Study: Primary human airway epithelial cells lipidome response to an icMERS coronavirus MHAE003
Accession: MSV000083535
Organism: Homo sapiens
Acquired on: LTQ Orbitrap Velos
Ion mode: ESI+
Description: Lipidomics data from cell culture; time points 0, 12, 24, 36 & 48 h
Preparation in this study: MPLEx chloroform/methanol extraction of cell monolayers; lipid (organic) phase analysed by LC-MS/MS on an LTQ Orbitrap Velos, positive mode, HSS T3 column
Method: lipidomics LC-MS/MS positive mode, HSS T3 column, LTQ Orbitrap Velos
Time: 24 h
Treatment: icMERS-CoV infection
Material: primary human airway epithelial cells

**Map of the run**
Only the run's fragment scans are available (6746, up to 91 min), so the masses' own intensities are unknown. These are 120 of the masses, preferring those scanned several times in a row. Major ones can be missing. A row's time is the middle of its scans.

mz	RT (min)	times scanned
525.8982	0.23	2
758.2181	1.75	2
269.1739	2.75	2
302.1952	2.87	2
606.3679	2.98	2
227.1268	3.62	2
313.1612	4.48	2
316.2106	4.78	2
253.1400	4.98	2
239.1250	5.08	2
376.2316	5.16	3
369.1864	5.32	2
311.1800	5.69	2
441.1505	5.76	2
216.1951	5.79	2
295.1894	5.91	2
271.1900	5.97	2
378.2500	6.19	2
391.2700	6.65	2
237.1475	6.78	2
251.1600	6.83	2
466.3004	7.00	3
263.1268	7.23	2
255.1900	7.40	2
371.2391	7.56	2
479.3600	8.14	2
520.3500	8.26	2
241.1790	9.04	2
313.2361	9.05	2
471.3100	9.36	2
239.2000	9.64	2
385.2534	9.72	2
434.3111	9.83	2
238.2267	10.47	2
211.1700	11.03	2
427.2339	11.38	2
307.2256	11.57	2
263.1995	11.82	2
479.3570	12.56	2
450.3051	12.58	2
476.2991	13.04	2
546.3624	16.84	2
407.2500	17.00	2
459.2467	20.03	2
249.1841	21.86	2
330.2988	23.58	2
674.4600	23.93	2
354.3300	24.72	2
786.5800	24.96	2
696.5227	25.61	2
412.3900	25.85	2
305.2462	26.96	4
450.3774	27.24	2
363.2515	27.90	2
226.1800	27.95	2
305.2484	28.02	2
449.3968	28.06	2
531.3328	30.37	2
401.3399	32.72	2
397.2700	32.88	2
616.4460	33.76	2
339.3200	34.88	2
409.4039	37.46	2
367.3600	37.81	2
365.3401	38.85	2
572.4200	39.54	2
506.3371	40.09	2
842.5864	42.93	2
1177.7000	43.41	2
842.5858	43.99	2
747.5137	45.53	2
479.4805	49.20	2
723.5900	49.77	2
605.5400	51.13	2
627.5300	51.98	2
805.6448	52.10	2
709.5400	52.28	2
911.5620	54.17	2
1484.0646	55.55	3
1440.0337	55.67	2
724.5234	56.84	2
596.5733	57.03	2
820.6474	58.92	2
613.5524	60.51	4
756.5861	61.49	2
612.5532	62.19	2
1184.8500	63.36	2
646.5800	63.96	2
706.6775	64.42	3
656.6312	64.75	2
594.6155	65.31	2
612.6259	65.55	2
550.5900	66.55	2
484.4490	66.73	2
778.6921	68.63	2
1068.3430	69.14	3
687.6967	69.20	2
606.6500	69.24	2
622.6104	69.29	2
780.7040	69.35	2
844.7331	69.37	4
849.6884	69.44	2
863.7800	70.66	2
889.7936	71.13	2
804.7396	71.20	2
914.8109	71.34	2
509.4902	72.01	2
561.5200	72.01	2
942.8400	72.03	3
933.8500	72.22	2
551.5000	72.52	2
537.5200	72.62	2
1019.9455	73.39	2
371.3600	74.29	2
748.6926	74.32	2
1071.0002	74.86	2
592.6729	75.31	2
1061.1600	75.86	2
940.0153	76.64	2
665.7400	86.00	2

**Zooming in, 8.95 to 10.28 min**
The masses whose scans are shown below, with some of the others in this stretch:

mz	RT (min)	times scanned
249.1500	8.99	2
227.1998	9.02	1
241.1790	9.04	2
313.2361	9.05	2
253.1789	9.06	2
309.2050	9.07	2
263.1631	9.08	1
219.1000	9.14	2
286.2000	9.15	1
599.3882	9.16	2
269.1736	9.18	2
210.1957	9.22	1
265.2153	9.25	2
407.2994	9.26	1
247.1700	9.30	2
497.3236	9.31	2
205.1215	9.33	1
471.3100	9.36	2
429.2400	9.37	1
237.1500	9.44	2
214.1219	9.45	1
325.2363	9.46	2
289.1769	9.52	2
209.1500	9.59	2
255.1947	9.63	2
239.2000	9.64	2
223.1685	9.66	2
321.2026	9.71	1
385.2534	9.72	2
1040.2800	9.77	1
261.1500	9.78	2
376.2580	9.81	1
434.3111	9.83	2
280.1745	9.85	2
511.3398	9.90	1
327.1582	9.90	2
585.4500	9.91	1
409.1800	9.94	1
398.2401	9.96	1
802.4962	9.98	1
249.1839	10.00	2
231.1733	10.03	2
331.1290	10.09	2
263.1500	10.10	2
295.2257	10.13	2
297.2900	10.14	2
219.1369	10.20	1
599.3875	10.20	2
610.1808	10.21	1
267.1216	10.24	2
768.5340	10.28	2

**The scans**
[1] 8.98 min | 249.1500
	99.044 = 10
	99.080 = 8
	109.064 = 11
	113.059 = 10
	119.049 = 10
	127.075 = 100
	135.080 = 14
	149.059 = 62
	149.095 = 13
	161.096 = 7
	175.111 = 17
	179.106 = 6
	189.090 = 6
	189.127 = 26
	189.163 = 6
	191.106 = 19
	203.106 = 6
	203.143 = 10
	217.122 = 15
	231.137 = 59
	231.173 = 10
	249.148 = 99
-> Likely formula C15H20O3 ([M+H]+, ion C15H21O3+).
Fragment ions:
  249.148 C15H21O3+ precursor
  231.137 C15H19O2+ loss of H2O
  217.122 C14H17O2+ loss of CH4O
  203.143 C14H19O+ loss of CH2O2
  203.106 C13H15O2+ loss of C2H6O
  191.106 C12H15O2+ loss of C3H6O
  189.127 C13H17O+ loss of C2H4O2
  189.090 C12H13O2+ loss of C3H8O
  179.106 C11H15O2+ loss of C4H6O
  175.111 C12H15O+ loss of C3H6O2
  161.096 C11H13O+ loss of C4H8O2
  149.095 C10H13O+
  149.059 C9H9O2+
  135.080 C9H11O+
  127.075 C7H11O2+
  119.049 C8H7O+
  113.059 C6H9O2+
  109.064 C7H9O+
  99.080 C6H11O+
  99.044 C5H7O2+

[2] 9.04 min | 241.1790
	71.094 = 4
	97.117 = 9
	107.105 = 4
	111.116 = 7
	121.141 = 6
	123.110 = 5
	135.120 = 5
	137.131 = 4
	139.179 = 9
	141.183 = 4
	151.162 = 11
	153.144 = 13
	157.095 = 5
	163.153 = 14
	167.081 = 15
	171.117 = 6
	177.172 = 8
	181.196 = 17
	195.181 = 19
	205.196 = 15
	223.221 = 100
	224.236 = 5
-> Ion formula C14H25O3+; adduct and structure open. A better scan would help confirm this. Some main peaks are unassigned, so the spectrum may be mixed.

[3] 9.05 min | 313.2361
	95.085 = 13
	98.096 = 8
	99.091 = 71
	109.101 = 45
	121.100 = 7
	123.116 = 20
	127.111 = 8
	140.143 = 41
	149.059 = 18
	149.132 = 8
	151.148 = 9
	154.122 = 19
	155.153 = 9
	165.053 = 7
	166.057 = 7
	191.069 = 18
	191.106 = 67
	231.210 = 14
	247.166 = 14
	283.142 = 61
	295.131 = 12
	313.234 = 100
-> Fragments with one fitting formula: 155.153 C9H19N2+, 151.148 C11H19+, 149.132 C11H17+, 140.143 C9H18N+, 123.116 C9H15+, 121.100 C9H13+, 109.101 C8H13+, 99.091 C5H11N2+, 98.096 C6H12N+, 95.085 C7H11+.

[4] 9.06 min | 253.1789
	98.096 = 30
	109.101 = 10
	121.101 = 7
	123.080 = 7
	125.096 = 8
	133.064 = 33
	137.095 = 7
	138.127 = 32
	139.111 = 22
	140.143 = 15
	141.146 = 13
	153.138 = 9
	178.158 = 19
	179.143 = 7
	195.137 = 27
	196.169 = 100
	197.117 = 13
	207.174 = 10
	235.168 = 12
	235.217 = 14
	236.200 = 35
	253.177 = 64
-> Ion formula probably C15H25O3+. The call may need more than this one scan.

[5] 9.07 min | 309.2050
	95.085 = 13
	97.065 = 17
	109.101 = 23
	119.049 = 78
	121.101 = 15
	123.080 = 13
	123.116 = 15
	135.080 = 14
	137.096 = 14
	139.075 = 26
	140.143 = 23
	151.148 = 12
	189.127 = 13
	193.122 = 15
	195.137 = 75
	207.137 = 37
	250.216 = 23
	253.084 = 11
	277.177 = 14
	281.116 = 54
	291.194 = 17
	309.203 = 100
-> Precursor loses H2O to 291.194. Fragments with one fitting formula: 151.148 C11H19+, 140.143 C9H18N+, 123.116 C9H15+, 121.101 C9H13+, 109.101 C8H13+, 97.065 C6H9O+, 95.085 C7H11+.

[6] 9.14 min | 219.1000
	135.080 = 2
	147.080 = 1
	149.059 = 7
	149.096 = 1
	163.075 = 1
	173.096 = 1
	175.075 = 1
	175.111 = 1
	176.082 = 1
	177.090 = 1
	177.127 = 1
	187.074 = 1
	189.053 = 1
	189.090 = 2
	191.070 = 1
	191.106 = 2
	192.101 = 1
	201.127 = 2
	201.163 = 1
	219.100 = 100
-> Likely formula C13H14O3 ([M+H]+, ion C13H15O3+).
Fragment ions:
  219.100 C13H15O3+ precursor
  191.106 C12H15O2+ loss of CO
  191.070 C11H11O3+ loss of C2H4
  189.090 C12H13O2+ loss of CH2O
  187.074 C12H11O2+ loss of CH4O
  177.090 C11H13O2+ loss of C2H2O
  176.082 C11H12O2+•
  175.111 C12H15O+ loss of CO2
  175.075 C11H11O2+ loss of C2H4O
  173.096 C12H13O+ loss of CH2O2
  163.075 C10H11O2+ loss of C3H4O
  149.096 C10H13O+ loss of C3H2O2
  149.059 C9H9O2+ loss of C4H6O
  147.080 C10H11O+ loss of C3H4O2
  135.080 C9H11O+ loss of C4H4O2

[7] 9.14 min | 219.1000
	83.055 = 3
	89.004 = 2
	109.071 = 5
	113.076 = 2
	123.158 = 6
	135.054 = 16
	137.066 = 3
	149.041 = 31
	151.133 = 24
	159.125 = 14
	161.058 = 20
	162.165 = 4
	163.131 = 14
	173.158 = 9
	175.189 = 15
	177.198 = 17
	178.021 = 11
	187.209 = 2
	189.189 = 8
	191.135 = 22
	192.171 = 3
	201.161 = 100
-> Ion formula probably C13H15O3+. A better scan would help confirm this. Some main peaks are unassigned, so the spectrum may be mixed.

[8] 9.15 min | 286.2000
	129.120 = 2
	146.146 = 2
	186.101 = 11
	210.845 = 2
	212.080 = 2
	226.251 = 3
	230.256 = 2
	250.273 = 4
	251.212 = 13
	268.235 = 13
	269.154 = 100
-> Ion formula probably C15H28NO4+. A better scan would help confirm this. Some main peaks are unassigned, so the spectrum may be mixed.

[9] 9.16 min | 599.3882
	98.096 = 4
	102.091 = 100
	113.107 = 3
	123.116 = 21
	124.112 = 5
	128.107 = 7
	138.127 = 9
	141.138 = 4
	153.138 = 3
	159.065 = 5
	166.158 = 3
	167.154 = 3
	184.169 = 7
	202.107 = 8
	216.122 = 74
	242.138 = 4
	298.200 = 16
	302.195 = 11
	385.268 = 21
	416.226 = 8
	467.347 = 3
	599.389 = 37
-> Fragments with one fitting formula: 138.127 C9H16N+, 123.116 C9H15+. Formula candidates: C31H55N2O9+, score 0.19.

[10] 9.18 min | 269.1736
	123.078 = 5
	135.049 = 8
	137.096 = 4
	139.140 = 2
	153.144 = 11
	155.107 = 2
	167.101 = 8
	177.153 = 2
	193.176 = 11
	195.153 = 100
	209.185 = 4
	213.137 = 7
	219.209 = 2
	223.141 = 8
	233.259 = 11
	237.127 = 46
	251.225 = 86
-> Ion formula C15H25O4+; adduct and structure open. A better scan would help confirm this. Some main peaks are unassigned, so the spectrum may be mixed.

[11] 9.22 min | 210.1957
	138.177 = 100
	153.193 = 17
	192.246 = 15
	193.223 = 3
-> Ion formula C12H24N3+; adduct and structure open. A better scan would help confirm this. Some main peaks are unassigned, so the spectrum may be mixed.

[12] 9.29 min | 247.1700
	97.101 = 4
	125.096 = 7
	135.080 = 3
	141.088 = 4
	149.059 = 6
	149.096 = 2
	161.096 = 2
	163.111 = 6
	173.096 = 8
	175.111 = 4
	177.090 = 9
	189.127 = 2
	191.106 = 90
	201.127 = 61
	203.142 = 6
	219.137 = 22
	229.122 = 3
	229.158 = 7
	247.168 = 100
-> Likely formula C16H22O2 ([M+H]+, ion C16H23O2+).
Fragment ions:
  247.168 C16H23O2+ precursor
  229.158 C16H21O+ loss of H2O
  219.137 C14H19O2+ loss of C2H4
  203.142 C14H19O+ loss of C2H4O
  201.127 C14H17O+ loss of C2H6O
  191.106 C12H15O2+ loss of C4H8
  177.090 C11H13O2+ loss of C5H10
  175.111 C12H15O+ loss of C4H8O
  173.096 C12H13O+ loss of C4H10O
  163.111 C11H15O+ loss of C5H8O
  149.059 C9H9O2+ loss of C7H14
  125.096 C8H13O+
  97.101 C7H13+

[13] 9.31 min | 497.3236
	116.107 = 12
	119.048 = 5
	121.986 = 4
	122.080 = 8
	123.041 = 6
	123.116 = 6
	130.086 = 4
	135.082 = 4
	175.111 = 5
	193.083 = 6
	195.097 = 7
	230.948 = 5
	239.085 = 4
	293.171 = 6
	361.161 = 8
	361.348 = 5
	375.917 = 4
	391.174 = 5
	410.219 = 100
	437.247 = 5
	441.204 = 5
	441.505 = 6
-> Fragments with one fitting formula: 123.116 C9H15+, 122.080 C4H12NO3+, 116.107 C6H14NO+.

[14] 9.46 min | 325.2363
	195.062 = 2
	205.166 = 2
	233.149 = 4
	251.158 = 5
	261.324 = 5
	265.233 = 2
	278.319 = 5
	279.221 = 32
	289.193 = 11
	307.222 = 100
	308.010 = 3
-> Ion formula C19H33O4+; adduct and structure open. A better scan would help confirm this.

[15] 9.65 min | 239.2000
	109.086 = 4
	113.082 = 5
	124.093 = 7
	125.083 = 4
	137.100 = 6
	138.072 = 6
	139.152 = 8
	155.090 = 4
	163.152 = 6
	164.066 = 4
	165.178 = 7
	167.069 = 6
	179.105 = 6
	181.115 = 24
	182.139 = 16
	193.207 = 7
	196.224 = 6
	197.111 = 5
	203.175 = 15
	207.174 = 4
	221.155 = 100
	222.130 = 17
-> Ion formula probably C15H27O2+. A better scan would help confirm this. Some main peaks are unassigned, so the spectrum may be mixed.

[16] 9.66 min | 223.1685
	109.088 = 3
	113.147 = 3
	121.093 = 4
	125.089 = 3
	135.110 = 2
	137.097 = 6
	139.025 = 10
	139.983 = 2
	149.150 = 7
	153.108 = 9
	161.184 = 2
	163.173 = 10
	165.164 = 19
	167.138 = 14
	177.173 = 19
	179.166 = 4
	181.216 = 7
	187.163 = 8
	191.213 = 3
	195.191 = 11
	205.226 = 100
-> Ion formula C14H23O2+; adduct and structure open. A better scan would help confirm this. Some main peaks are unassigned, so the spectrum may be mixed.

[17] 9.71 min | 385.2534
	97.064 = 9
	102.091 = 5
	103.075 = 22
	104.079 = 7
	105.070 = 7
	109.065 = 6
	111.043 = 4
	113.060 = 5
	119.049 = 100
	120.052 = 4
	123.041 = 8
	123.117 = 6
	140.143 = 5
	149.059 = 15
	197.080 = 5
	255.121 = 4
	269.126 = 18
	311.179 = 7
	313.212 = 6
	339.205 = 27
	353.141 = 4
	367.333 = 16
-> Fragments with one fitting formula: 140.143 C9H18N+, 123.117 C9H15+, 113.060 C6H9O2+, 109.065 C7H9O+, 105.070 C8H9+.

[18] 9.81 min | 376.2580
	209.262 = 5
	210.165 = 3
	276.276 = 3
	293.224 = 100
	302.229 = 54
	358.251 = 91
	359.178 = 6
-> Ion formula probably C21H34N3O3+. This ion alone may not settle the call.

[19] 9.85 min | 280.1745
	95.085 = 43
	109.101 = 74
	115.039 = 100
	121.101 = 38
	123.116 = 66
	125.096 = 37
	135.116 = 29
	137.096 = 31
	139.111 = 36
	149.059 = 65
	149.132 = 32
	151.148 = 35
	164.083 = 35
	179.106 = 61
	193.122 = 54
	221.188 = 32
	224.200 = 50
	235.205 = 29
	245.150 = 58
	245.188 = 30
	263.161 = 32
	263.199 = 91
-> Fragments with one fitting formula: 149.132 C11H17+, 123.116 C9H15+, 121.101 C9H13+, 109.101 C8H13+, 95.085 C7H11+.

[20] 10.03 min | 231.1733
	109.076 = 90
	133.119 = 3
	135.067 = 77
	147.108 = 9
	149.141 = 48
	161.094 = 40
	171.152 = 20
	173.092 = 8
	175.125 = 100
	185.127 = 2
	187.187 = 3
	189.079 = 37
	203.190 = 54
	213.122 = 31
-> Ion formula C16H23O+; adduct and structure open. A better scan would help confirm this. Some main peaks are unassigned, so the spectrum may be mixed.

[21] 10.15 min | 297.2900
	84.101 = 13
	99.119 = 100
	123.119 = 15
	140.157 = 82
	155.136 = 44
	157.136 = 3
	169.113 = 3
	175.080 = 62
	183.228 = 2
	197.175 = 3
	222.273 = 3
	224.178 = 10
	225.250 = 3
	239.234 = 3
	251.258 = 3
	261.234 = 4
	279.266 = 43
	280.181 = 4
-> Ion formula probably C18H37N2O+. A better scan would help confirm this. Some main peaks are unassigned, so the spectrum may be mixed.

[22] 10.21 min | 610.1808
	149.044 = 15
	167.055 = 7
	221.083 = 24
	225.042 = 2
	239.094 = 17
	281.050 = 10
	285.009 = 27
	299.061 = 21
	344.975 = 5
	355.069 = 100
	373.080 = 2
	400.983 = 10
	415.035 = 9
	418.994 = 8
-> Likely siloxane background ion.

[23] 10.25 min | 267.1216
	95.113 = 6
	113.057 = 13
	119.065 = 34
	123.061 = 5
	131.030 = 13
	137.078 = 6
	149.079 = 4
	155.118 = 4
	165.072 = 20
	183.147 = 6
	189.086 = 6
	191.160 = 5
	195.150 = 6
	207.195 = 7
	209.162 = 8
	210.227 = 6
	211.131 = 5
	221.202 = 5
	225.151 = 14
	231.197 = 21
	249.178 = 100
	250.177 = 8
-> Ion formula probably C14H19O5+. A better scan would help confirm this. Some main peaks are unassigned, so the spectrum may be mixed.

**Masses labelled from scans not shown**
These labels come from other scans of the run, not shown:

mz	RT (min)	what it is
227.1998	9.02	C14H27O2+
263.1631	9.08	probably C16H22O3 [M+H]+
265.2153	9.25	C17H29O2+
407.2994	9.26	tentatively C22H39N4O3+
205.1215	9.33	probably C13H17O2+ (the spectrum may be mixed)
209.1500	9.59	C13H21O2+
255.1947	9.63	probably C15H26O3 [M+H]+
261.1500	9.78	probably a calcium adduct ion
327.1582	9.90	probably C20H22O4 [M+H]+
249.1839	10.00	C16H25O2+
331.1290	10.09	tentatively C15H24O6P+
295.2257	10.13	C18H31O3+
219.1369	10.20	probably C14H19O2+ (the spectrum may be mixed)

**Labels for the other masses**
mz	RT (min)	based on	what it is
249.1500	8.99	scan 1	probably C15H20O3 [M+H]+
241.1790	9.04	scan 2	probably C14H25O3+ (the spectrum may be mixed)
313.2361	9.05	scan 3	not assigned
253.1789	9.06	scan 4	tentatively C15H25O3+
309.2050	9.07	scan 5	not assigned
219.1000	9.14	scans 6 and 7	probably C13H14O3 [M+H]+
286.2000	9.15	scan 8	tentatively C15H28NO4+ (the spectrum may be mixed)
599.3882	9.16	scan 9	not assigned
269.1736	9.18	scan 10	probably C15H25O4+ (the spectrum may be mixed)
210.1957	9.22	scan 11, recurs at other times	probably C12H24N3+ (the spectrum may be mixed) (perhaps background, or a peak's tail)
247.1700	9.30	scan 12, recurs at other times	probably C16H22O2 [M+H]+ (perhaps background, or a peak's tail)
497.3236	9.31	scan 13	not assigned
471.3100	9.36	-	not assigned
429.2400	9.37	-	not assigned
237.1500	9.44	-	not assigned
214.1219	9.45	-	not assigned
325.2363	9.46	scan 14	probably C19H33O4+
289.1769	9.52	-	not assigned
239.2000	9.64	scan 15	tentatively C15H27O2+ (the spectrum may be mixed)
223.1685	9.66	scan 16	probably C14H23O2+ (the spectrum may be mixed)
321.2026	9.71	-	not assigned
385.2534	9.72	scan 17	not assigned
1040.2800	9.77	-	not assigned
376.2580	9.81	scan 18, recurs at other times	tentatively C21H34N3O3+ (perhaps background, or a peak's tail)
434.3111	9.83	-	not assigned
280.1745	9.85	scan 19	not assigned
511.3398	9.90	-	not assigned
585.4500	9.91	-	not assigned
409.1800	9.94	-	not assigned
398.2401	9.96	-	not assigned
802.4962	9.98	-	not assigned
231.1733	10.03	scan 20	probably C16H23O+ (the spectrum may be mixed)
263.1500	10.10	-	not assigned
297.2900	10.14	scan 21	tentatively C18H37N2O+ (the spectrum may be mixed)
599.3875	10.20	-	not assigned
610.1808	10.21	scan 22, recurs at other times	probably a siloxane background ion (perhaps background, or a peak's tail)
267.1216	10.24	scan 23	tentatively C14H19O5+ (the spectrum may be mixed)
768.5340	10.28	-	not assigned